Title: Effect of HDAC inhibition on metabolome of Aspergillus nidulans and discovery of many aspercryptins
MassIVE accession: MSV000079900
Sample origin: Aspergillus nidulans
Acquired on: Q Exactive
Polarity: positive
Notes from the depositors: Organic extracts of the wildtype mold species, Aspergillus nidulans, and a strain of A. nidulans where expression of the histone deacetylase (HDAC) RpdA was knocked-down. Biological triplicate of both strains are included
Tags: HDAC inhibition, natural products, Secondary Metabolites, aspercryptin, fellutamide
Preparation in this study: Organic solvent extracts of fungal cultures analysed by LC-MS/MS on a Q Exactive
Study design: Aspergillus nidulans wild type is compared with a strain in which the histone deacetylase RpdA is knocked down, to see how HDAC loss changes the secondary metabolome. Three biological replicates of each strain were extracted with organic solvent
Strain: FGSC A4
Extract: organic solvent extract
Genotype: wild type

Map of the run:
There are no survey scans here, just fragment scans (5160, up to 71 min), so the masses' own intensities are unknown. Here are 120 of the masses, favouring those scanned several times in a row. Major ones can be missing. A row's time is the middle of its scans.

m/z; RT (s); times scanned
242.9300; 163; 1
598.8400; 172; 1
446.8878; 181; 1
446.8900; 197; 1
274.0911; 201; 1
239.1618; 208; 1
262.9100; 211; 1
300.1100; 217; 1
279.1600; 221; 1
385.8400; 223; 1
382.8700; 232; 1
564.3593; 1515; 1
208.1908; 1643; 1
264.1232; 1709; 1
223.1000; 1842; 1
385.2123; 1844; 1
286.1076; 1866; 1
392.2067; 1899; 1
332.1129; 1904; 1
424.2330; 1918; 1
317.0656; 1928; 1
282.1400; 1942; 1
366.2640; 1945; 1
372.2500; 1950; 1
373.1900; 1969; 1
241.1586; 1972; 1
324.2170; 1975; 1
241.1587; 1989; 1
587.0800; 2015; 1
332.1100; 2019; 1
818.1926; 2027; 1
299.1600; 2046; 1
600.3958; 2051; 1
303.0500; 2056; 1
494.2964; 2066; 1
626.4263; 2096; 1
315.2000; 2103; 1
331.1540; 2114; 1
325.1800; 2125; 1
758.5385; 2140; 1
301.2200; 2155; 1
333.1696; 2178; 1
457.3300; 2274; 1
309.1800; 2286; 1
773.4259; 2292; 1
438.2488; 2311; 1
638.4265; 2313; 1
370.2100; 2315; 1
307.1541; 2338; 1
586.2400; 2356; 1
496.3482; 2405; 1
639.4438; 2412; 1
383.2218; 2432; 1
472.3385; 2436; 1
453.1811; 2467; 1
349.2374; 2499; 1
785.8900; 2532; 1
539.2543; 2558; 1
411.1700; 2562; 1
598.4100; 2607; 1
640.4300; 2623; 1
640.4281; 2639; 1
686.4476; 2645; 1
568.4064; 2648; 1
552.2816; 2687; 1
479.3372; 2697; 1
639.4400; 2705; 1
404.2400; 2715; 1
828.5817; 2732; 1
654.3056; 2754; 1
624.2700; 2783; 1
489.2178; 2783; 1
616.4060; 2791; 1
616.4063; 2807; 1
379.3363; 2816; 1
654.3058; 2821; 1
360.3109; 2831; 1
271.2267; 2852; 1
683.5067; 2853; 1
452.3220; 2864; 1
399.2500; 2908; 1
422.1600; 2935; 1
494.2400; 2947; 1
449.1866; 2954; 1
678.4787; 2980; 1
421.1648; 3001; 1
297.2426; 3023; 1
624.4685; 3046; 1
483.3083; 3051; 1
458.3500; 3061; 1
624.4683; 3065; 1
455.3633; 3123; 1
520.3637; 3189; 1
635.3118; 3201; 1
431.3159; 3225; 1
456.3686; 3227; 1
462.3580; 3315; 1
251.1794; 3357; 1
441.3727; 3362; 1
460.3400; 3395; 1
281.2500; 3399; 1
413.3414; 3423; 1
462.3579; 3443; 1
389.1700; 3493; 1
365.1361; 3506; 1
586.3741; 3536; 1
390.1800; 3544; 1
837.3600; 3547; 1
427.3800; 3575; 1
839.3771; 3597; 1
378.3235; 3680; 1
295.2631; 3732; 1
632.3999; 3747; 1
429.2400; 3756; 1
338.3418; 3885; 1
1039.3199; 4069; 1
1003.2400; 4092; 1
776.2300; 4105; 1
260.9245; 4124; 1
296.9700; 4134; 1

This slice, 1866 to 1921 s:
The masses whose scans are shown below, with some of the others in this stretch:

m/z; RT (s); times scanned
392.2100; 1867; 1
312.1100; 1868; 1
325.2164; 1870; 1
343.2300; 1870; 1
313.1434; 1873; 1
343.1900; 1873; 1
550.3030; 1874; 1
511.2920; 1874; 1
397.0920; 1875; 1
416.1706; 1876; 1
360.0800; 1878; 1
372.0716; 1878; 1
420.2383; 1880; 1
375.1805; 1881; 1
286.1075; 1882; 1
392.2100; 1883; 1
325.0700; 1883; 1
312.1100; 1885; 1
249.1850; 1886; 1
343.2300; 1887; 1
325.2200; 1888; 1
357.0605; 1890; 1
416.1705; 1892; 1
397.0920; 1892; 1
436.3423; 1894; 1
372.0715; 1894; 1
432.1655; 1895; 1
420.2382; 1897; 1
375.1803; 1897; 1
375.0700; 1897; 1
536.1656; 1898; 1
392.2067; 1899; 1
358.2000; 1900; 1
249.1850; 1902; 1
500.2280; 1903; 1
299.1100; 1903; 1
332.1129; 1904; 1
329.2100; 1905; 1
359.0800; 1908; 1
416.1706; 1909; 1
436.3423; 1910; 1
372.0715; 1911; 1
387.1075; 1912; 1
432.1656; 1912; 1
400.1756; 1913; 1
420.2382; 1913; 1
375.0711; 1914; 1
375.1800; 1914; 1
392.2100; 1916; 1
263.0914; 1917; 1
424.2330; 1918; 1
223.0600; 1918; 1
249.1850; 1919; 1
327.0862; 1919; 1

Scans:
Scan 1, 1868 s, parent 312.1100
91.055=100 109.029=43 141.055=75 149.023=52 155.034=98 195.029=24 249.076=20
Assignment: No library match. Ranked ion formulas (unconfirmed): C11H22NO7S+ 0.10. By mass alone: 109.029 C6H5O2+, 91.055 C7H7+.

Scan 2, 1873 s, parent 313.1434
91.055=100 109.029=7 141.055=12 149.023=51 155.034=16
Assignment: The ion is C19H21O4+. Confidence 1.00.
Peak assignments:
155.034 = C7H7O4+ (C12H14 lost)
149.023 = C8H5O3+ (C11H16O lost)
141.055 = C7H9O3+ (C12H12O lost)
109.029 = C6H5O2+
91.055 = C7H7+

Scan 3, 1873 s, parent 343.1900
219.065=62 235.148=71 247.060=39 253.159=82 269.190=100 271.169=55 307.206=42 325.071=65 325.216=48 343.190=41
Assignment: Best ion formula, uncertain: C21H27O4+. Confidence 0.86.
Peak assignments:
343.190 = precursor
271.169 = C18H23O2+ (C3H4O2 lost)
269.190 = C19H25O+ (C2H2O3 lost)
253.159 = C18H21O+ (C3H6O3 lost)
235.148 = C18H19+ (C3H8O4 lost)
219.065 = C12H11O4+ (C9H16 lost)

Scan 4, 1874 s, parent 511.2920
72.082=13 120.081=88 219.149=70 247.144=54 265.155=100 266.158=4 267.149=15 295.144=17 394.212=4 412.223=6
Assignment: Likely formula C28H38N4O5 ([M+H]+, ion C28H39N4O5+). Confidence 0.99. Class: Polypeptides.
Peak assignments:
412.223 = C23H30N3O4+ (C5H9NO lost)
394.212 = C23H28N3O3+ (C5H11NO2 lost)
295.144 = C18H19N2O2+
267.149 = C17H19N2O+
265.155 = C14H21N2O3+
247.144 = C14H19N2O2+
219.149 = C13H19N2O+
120.081 = C8H10N+
72.082 = C4H10N+
Chance of each structure for C28H38N4O5 [M+H]+:
20% CC(C)C(N)C(=O)NC(Cc1ccccc1)C(=O)NC(Cc1ccccc1)C(=O)NC(C(=O)O)C(C)C (in silico)
5% Bilaid A, CC(C)C(NC(=O)C(N)Cc1ccccc1)C(=O)NC(C(=O)NC(Cc1ccccc1)C(=O)O)C(C)C
75% other

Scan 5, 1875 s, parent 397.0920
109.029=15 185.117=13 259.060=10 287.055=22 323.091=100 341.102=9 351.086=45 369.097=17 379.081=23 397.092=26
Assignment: The ion is C21H17O8+. Confidence 0.99.
Peak assignments:
397.092 = precursor
379.081 = C21H15O7+ (H2O lost)
369.097 = C20H17O7+ (CO lost)
351.086 = C20H15O6+ (CH2O2 lost)
341.102 = C19H17O6+ (C2O2 lost)
323.091 = C19H15O5+ (C2H2O3 lost)
287.055 = C15H11O6+ (C6H6O2 lost)
259.060 = C14H11O5+ (C7H6O3 lost)
109.029 = C6H5O2+

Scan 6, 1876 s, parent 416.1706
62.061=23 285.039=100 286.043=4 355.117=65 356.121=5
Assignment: Likely formula C22H25NO7 ([M+H]+, ion C22H26NO7+). Confidence 0.93. Class: Anthracenes.
Peak assignments:
355.117 = C20H19O6+ (C2H7NO lost)
285.039 = C15H9O6+ (C7H17NO lost)
62.061 = C2H8NO+
Chance of each structure for C22H25NO7 [M+H]+:
14% CCCCCC(NCCO)c1c(O)cc2c(c1O)C(=O)c1c(O)cc(O)cc1C2=O (in silico)
86% other

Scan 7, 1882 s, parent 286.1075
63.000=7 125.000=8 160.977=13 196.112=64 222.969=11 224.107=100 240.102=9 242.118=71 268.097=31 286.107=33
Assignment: Likely formula C16H15NO4 ([M+H]+, ion C16H16NO4+). Confidence 0.94.
Peak assignments:
286.107 = precursor
268.097 = C16H14NO3+ (H2O lost)
242.118 = C15H16NO2+ (CO2 lost)
240.102 = C15H14NO2+ (CH2O2 lost)
224.107 = C15H14NO+ (CH2O3 lost)
196.112 = C14H14N+ (C2H2O4 lost)

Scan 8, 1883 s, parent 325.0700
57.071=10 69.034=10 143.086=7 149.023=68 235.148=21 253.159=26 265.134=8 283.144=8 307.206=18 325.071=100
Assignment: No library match. No confident formula. By mass alone: 143.086 C11H11+, 69.034 C4H5O+, 57.071 C4H9+.

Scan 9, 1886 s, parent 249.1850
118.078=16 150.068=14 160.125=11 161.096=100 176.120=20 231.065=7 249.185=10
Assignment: The ion is C16H25O2+. Confidence 0.98.
Peak assignments:
249.185 = precursor
176.120 = C12H16O+•
161.096 = C11H13O+ (C5H12O lost)
160.125 = C12H16+•
150.068 = C9H10O2+•
118.078 = C9H10+•

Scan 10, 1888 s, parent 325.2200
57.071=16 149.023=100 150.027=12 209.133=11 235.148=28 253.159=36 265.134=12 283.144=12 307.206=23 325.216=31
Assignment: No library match. No confident formula. By mass alone: 57.071 C4H9+.

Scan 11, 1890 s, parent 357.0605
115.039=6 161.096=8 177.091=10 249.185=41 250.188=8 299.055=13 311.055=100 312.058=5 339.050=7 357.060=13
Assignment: Likely formula C18H12O8 ([M+H]+, ion C18H13O8+). Confidence 0.96.
Peak assignments:
357.060 = precursor
339.050 = C18H11O7+ (H2O lost)
311.055 = C17H11O6+ (CH2O2 lost)
299.055 = C16H11O6+ (C2H2O2 lost)

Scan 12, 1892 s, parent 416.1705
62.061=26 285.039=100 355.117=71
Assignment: Likely formula C22H25NO7 ([M+H]+, ion C22H26NO7+). Confidence 0.93. Class: Anthracenes.
Peak assignments:
355.117 = C20H19O6+ (C2H7NO lost)
285.039 = C15H9O6+ (C7H17NO lost)
62.061 = C2H8NO+
Chance of each structure for C22H25NO7 [M+H]+:
14% CCCCCC(NCCO)c1c(O)cc2c(c1O)C(=O)c1c(O)cc(O)cc1C2=O (in silico)
86% other

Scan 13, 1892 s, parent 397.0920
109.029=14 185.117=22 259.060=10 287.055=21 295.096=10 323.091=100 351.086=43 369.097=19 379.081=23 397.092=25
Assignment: Likely formula C21H16O8 ([M+H]+, ion C21H17O8+). Confidence 0.93.
Peak assignments:
397.092 = precursor
379.081 = C21H15O7+ (H2O lost)
369.097 = C20H17O7+ (CO lost)
351.086 = C20H15O6+ (CH2O2 lost)
323.091 = C19H15O5+ (C2H2O3 lost)
295.096 = C18H15O4+ (C3H2O4 lost)
287.055 = C15H11O6+ (C6H6O2 lost)
259.060 = C14H11O5+ (C7H6O3 lost)
109.029 = C6H5O2+
Chance of each structure for C21H16O8 [M+H]+:
26% CC1=CC(=O)C2(O)C(=O)C3=C(O)C(=O)C4=C(Oc5cc(C)cc(O)c5O4)C3(C)C12
17% CC1=CC(=O)C2(O)C(=O)C3=C(O)C(=O)C4=C(Oc5c(O)cc(C)cc5O4)C3(C)C12
57% other

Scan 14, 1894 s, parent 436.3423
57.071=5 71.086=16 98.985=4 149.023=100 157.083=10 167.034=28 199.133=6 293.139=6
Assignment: Likely formula C26H42O4 ([M+NH4]+, ion C26H46NO4+). Confidence 0.91. Class: Benzene and substituted derivatives.
Peak assignments:
199.133 = C11H19O3+
167.034 = C8H7O4+
149.023 = C8H5O3+
71.086 = C5H11+
57.071 = C4H9+
Chance of each structure for C26H42O4 [M+NH4]+:
11% Dinonyl phthalate, CCCCCCCCCOC(=O)c1ccccc1C(=O)OCCCCCCCCC
5% Octyl decyl phthalate, CCCCCCCCCCOC(=O)c1ccccc1C(=O)OCCCCCCCC
4% 1-O-heptyl 2-O-undecyl benzene-1,2-dicarboxylate, CCCCCCCCCCCOC(=O)c1ccccc1C(=O)OCCCCCCC
3% bis(2-ethylheptyl) benzene-1,2-dicarboxylate, CCCCCC(CC)COC(=O)c1ccccc1C(=O)OCC(CC)CCCCC
77% other

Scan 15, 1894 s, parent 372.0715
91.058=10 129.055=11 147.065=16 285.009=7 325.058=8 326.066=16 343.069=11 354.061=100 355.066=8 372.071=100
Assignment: Level 4: C18H13NO8 | [M+H]+.
Peak assignments:
372.071 = precursor
354.061 = C18H12NO7+ (H2O lost)
343.069 = C17H13NO7+•
326.066 = C17H12NO6+ (CH2O2 lost)

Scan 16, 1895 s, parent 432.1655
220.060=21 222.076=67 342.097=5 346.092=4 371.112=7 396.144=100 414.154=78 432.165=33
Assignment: Likely formula C22H25NO8 ([M+H]+, ion C22H26NO8+). Confidence 0.86.
Peak assignments:
432.165 = precursor
414.154 = C22H24NO7+ (H2O lost)
396.144 = C22H22NO6+ (2 H2O lost)
371.112 = C20H19O7+ (C2H7NO lost)
346.092 = C17H16NO7+ (C5H10O lost)
342.097 = C18H16NO6+ (C4H10O2 lost)
222.076 = C11H12NO4+
220.060 = C11H10NO4+

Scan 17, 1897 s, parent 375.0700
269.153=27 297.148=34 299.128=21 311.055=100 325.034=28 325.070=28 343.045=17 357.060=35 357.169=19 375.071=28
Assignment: Likely formula C18H14O9 ([M+H]+, ion C18H15O9+). A better scan would help confirm this. Confidence 0.87.
Peak assignments:
375.071 = precursor
357.060 = C18H13O8+ (H2O lost)
343.045 = C17H11O8+ (CH4O lost)
325.034 = C17H9O7+
311.055 = C17H11O6+ (CH2O2 + H2O lost)

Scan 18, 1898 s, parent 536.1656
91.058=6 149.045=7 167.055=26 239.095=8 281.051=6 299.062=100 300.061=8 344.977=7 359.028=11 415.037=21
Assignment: Likely siloxane background ion. Confidence 0.95.

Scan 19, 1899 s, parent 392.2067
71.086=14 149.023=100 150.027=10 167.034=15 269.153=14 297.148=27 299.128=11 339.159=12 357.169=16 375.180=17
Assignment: Likely formula C21H26O6 ([M+NH4]+, ion C21H30NO6+). Confidence 0.93.
Peak assignments:
375.180 = C21H27O6+ (NH3 lost)
357.169 = C21H25O5+ (H2O + NH3 lost)
339.159 = C21H23O4+ (2 H2O + NH3 lost)
299.128 = C18H19O4+
297.148 = C19H21O3+
269.153 = C18H21O2+ (C3H9NO4 lost)
167.034 = C8H7O4+
149.023 = C8H5O3+
71.086 = C5H11+

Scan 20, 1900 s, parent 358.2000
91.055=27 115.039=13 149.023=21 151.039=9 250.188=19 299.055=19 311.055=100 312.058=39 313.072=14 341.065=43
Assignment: Best ion formula, uncertain: C21H28NO4+. A better scan would help confirm this. Some main peaks are unassigned, so the spectrum may be mixed.

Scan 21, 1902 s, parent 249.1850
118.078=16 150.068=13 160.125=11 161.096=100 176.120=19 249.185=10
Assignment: The ion is C16H25O2+. Confidence 0.98.
Peak assignments:
249.185 = precursor
176.120 = C12H16O+•
161.096 = C11H13O+ (C5H12O lost)
160.125 = C12H16+•
150.068 = C9H10O2+•
118.078 = C9H10+•

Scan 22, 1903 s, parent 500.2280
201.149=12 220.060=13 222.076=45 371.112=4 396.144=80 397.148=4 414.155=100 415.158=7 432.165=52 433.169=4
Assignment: Likely formula C27H33NO8 ([M+H]+, ion C27H34NO8+). Confidence 0.72.
Peak assignments:
432.165 = C22H26NO8+ (C5H8 lost)
414.155 = C22H24NO7+ (C5H10O lost)
396.144 = C22H22NO6+ (C5H12O2 lost)
371.112 = C20H19O7+ (C7H15NO lost)
222.076 = C11H12NO4+
220.060 = C11H10NO4+
201.149 = C11H21O3+

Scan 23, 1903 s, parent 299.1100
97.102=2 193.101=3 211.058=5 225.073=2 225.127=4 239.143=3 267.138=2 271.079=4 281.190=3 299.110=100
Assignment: Tentatively Triethyl citrate, CCOC(=O)CC(O)(CC(=O)OCC)C(=O)OCC or a related isomer (C12H20O7, [M+Na]+). Another ion of the same compound would help confirm this. Confidence 0.58.
Peak assignments:
299.110 = precursor
271.079 = C10H16NaO7+ (C2H4 lost)
225.073 = C9H14NaO5+ (C3H6O2 lost)
211.058 = C8H12NaO5+ (C4H8O2 lost)
97.102 = C7H13+

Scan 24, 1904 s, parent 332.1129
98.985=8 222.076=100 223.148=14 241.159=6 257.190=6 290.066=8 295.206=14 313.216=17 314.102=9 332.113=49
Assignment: Likely formula C17H17NO6 ([M+H]+, ion C17H18NO6+). Confidence 0.79.
Peak assignments:
332.113 = precursor
314.102 = C17H16NO5+ (H2O lost)
290.066 = C14H12NO6+ (C3H6 lost)
222.076 = C11H12NO4+ (C6H6O2 lost)

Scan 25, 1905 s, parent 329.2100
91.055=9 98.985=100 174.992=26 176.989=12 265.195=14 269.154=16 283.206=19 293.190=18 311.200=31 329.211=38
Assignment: The ion is C21H29O3+.

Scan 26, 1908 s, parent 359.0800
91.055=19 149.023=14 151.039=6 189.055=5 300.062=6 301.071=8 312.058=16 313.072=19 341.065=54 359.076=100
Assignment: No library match. No confident formula. By mass alone: 91.055 C7H7+.

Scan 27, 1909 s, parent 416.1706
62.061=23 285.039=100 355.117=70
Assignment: The ion is C22H26NO7+. Confidence 0.93. Class: Anthracenes.
Peak assignments:
355.117 = C20H19O6+ (C2H7NO lost)
285.039 = C15H9O6+ (C7H17NO lost)
62.061 = C2H8NO+

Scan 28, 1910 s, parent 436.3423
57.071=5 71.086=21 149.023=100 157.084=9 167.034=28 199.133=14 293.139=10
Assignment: Likely formula C26H42O4 ([M+NH4]+, ion C26H46NO4+). Confidence 0.90. Class: Benzene and substituted derivatives.
Peak assignments:
199.133 = C11H19O3+
167.034 = C8H7O4+
149.023 = C8H5O3+
71.086 = C5H11+
57.071 = C4H9+
Chance of each structure for C26H42O4 [M+NH4]+:
11% Dinonyl phthalate, CCCCCCCCCOC(=O)c1ccccc1C(=O)OCCCCCCCCC
5% Octyl decyl phthalate, CCCCCCCCCCOC(=O)c1ccccc1C(=O)OCCCCCCCC
4% 1-O-heptyl 2-O-undecyl benzene-1,2-dicarboxylate, CCCCCCCCCCCOC(=O)c1ccccc1C(=O)OCCCCCCC
3% bis(2-ethylheptyl) benzene-1,2-dicarboxylate, CCCCCC(CC)COC(=O)c1ccccc1C(=O)OCC(CC)CCCCC
77% other

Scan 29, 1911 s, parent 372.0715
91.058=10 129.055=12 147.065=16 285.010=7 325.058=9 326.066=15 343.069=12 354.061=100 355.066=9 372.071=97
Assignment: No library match. Ranked ion formulas (unconfirmed): C10H18N3O10S+ 0.13. Losses from the precursor: H2O to 354.061, CH2O2 to 326.066. By mass alone: 129.055 C6H9O3+.

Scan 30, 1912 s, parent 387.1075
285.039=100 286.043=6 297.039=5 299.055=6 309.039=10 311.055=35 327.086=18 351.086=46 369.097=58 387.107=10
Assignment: Likely formula C20H18O8 ([M+H]+, ion C20H19O8+). Confidence 0.99.
Peak assignments:
387.107 = precursor
369.097 = C20H17O7+ (H2O lost)
351.086 = C20H15O6+ (2 H2O lost)
327.086 = C18H15O6+ (C2H4O2 lost)
311.055 = C17H11O6+ (C3H8O2 lost)
309.039 = C17H9O6+
299.055 = C16H11O6+ (C4H8O2 lost)
297.039 = C16H9O6+ (C4H10O2 lost)
285.039 = C15H9O6+ (C5H10O2 lost)
Chance of each structure for C20H18O8 [M+H]+:
19% versicolorone, CC(=O)CCC(CO)c1c(O)cc2c(c1O)C(=O)c1c(O)cc(O)cc1C2=O
8% CC1(O)CCC(c2c(O)cc3c(c2O)C(=O)c2c(O)cc(O)cc2C3=O)CO1
7% CC(=O)CCCC(O)c1c(O)cc2c(c1O)C(=O)c1c(O)cc(O)cc1C2=O
66% other

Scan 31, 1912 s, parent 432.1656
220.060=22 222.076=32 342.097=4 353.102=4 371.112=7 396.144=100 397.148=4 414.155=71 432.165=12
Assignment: Likely formula C22H25NO8 ([M+H]+, ion C22H26NO8+). Confidence 0.86.
Peak assignments:
432.165 = precursor
414.155 = C22H24NO7+ (H2O lost)
396.144 = C22H22NO6+ (2 H2O lost)
371.112 = C20H19O7+ (C2H7NO lost)
353.102 = C20H17O6+
342.097 = C18H16NO6+ (C4H10O2 lost)
222.076 = C11H12NO4+
220.060 = C11H10NO4+

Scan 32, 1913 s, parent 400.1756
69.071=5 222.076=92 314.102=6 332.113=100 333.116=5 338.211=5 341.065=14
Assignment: Likely formula C22H25NO6 ([M+H]+, ion C22H26NO6+). Confidence 0.74.
Peak assignments:
332.113 = C17H18NO6+ (C5H8 lost)
314.102 = C17H16NO5+ (C5H10O lost)
222.076 = C11H12NO4+ (C11H14O2 lost)
69.071 = C5H9+

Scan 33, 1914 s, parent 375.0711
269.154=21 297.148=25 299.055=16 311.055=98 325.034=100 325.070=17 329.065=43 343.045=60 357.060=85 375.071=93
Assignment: The ion is C18H15O9+. Confidence 0.98.
Peak assignments:
375.071 = precursor
357.060 = C18H13O8+ (H2O lost)
343.045 = C17H11O8+ (CH4O lost)
329.065 = C17H13O7+ (CH2O2 lost)
325.034 = C17H9O7+
311.055 = C17H11O6+ (CH2O2 + H2O lost)
299.055 = C16H11O6+ (C2H4O3 lost)

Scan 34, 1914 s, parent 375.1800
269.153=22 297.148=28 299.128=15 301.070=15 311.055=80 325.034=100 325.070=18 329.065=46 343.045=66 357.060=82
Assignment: Likely formula C21H26O6 ([M+H]+, ion C21H27O6+). Some main peaks are unassigned, so the spectrum may be mixed.

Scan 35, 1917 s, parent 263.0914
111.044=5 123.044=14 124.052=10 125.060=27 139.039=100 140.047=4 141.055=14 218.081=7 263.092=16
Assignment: Likely formula C14H14O5 ([M+H]+, ion C14H15O5+). Confidence 0.99. Class: Benzene and substituted derivatives.
Peak assignments:
263.092 = precursor
141.055 = C7H9O3+ (C7H6O2 lost)
139.039 = C7H7O3+ (C7H8O2 lost)
125.060 = C7H9O2+ (C7H6O3 lost)
123.044 = C7H7O2+ (C7H8O3 lost)
111.044 = C6H7O2+ (C8H8O3 lost)
Chance of each structure for C14H14O5 [M+H]+:
22% violaceol i, Cc1cc(O)c(O)c(Oc2cc(C)cc(O)c2O)c1
17% violaceol-II, Cc1cc(O)c(Oc2cc(C)cc(O)c2O)c(O)c1
5% 3-(2,3-dihydroxy-6-methylphenoxy)-4-methylbenzene-1,2-diol, Cc1ccc(O)c(O)c1Oc1c(C)ccc(O)c1O
3% 3-(2,3-dihydroxy-4-methylphenoxy)-6-methylbenzene-1,2-diol, Cc1ccc(Oc2ccc(C)c(O)c2O)c(O)c1O
53% other

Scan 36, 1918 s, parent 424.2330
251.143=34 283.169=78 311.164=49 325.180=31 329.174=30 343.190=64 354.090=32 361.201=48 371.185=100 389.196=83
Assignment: Likely formula C22H30O7 ([M+NH4]+, ion C22H34NO7+). Confidence 0.98.
Peak assignments:
389.196 = C22H29O6+ (H2O + NH3 lost)
371.185 = C22H27O5+ (2 H2O + NH3 lost)
361.201 = C21H29O5+ (CH5NO2 lost)
343.190 = C21H27O4+
329.174 = C20H25O4+
325.180 = C21H25O3+
311.164 = C20H23O3+
283.169 = C19H23O2+
Chance of each structure for C22H30O7 [M+NH4]+:
18% C=C1CC23CC1(O)CCC2C1(C=O)CC(O)CC(C)(C(=O)OC)C1C3C(=O)OC
5% C=C1C(O)C23CC1(O)CCC2C1(C=O)CCCC(C)(C(=O)OC)C1C3C(=O)OC
5% C=C1CC23CC1(O)C(O)CC2C1(C=O)CCCC(C)(C(=O)OC)C1C3C(=O)OC
4% C=C1CC23CC1(O)CCC2C1(C=O)CCC(O)C(C)(C(=O)OC)C1C3C(=O)OC
68% other

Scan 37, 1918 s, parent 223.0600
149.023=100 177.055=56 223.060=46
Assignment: Likely formula C11H10O5 ([M+H]+, ion C11H11O5+). Confidence 0.90.
Peak assignments:
223.060 = precursor
177.055 = C10H9O3+ (CH2O2 lost)
149.023 = C8H5O3+ (C3H6O2 lost)
Chance of each structure for C11H10O5 [M+H]+:
5% ethyl 2-(1,3-benzodioxol-5-yl)-2-oxoacetate, CCOC(=O)C(=O)c1ccc2c(c1)OCO2
4% 2-(2-oxopropoxycarbonyl)benzoic acid, CC(=O)COC(=O)c1ccccc1C(=O)O
3% 2-(oxiran-2-ylmethoxycarbonyl)benzoic acid, O=C(O)c1ccccc1C(=O)OCC1CO1
88% other

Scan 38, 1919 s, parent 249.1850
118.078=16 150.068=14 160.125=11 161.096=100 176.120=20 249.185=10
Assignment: The ion is C16H25O2+. Confidence 0.98.
Peak assignments:
249.185 = precursor
176.120 = C12H16O+•
161.096 = C11H13O+ (C5H12O lost)
160.125 = C12H16+•
150.068 = C9H10O2+•
118.078 = C9H10+•

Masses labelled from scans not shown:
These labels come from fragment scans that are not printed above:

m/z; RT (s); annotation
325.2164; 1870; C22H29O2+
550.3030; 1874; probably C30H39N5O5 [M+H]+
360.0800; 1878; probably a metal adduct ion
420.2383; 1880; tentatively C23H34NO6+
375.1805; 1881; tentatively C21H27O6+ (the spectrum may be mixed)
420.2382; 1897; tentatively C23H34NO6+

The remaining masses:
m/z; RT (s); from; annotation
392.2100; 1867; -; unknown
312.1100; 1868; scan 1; unknown
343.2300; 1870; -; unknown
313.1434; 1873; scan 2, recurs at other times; C19H21O4+ (perhaps background, or a peak's tail)
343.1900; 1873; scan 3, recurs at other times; tentatively C21H27O4+ (perhaps background, or a peak's tail)
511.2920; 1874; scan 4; probably C28H38N4O5 [M+H]+
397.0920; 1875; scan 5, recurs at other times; C21H17O8+ (perhaps background, or a peak's tail)
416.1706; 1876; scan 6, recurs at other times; probably C22H25NO7 [M+H]+ (perhaps background, or a peak's tail)
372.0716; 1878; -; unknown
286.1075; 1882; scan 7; probably C16H15NO4 [M+H]+
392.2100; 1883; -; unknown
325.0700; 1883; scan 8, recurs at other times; unknown (perhaps background, or a peak's tail)
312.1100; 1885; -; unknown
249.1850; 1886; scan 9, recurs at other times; C16H25O2+ (perhaps background, or a peak's tail)
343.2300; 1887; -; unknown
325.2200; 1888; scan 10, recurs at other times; unknown (perhaps background, or a peak's tail)
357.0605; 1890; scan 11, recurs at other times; probably C18H12O8 [M+H]+ (perhaps background, or a peak's tail)
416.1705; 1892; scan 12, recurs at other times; probably C22H25NO7 [M+H]+ (perhaps background, or a peak's tail)
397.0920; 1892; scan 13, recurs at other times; probably C21H16O8 [M+H]+ (perhaps background, or a peak's tail)
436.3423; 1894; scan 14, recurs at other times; probably C26H42O4 [M+NH4]+ (perhaps background, or a peak's tail)
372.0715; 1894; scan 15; probably C18H13NO8 [M+H]+
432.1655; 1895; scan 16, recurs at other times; probably C22H25NO8 [M+H]+ (perhaps background, or a peak's tail)
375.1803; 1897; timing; probably [M+H]+ of the molecule that gives 392.2067 (C21H26O6)
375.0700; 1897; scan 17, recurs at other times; probably C18H14O9 [M+H]+ (perhaps background, or a peak's tail)
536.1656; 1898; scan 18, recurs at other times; probably a siloxane background ion (perhaps background, or a peak's tail)
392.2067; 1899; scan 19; probably C21H26O6 [M+NH4]+
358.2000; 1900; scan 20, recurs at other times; tentatively C21H28NO4+ (the spectrum may be mixed) (perhaps background, or a peak's tail)
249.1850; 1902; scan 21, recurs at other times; C16H25O2+ (perhaps background, or a peak's tail)
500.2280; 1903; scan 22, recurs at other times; probably C27H33NO8 [M+H]+ (perhaps background, or a peak's tail)
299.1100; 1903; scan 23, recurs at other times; tentatively Triethyl citrate or an isomer, C12H20O7 [M+Na]+, usually a lab contaminant (perhaps background, or a peak's tail)
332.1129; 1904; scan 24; probably C17H17NO6 [M+H]+
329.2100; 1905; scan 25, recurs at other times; probably C21H29O3+ (perhaps background, or a peak's tail)
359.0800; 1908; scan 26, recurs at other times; unknown (perhaps background, or a peak's tail)
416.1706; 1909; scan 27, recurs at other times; C22H26NO7+ (perhaps background, or a peak's tail)
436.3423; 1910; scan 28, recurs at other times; probably C26H42O4 [M+NH4]+ (perhaps background, or a peak's tail)
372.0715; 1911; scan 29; unknown
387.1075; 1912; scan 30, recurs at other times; probably C20H18O8 [M+H]+ (perhaps background, or a peak's tail)
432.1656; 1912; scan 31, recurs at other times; probably C22H25NO8 [M+H]+ (perhaps background, or a peak's tail)
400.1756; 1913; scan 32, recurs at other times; probably C22H25NO6 [M+H]+ (perhaps background, or a peak's tail)
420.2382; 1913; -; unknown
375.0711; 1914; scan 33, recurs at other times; C18H15O9+ (perhaps background, or a peak's tail)
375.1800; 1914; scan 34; probably C21H26O6 [M+H]+ (the spectrum may be mixed)
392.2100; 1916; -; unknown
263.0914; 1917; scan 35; probably C14H14O5 [M+H]+
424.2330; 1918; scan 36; probably C22H30O7 [M+NH4]+
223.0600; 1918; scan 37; probably C11H10O5 [M+H]+
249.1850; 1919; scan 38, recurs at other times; C16H25O2+ (perhaps background, or a peak's tail)
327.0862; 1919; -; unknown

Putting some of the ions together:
- At 1899 s, 2 masses probably come from one molecule, C21H26O6: 392.2067 [M+NH4]+ and 375.1803 [M+H]+.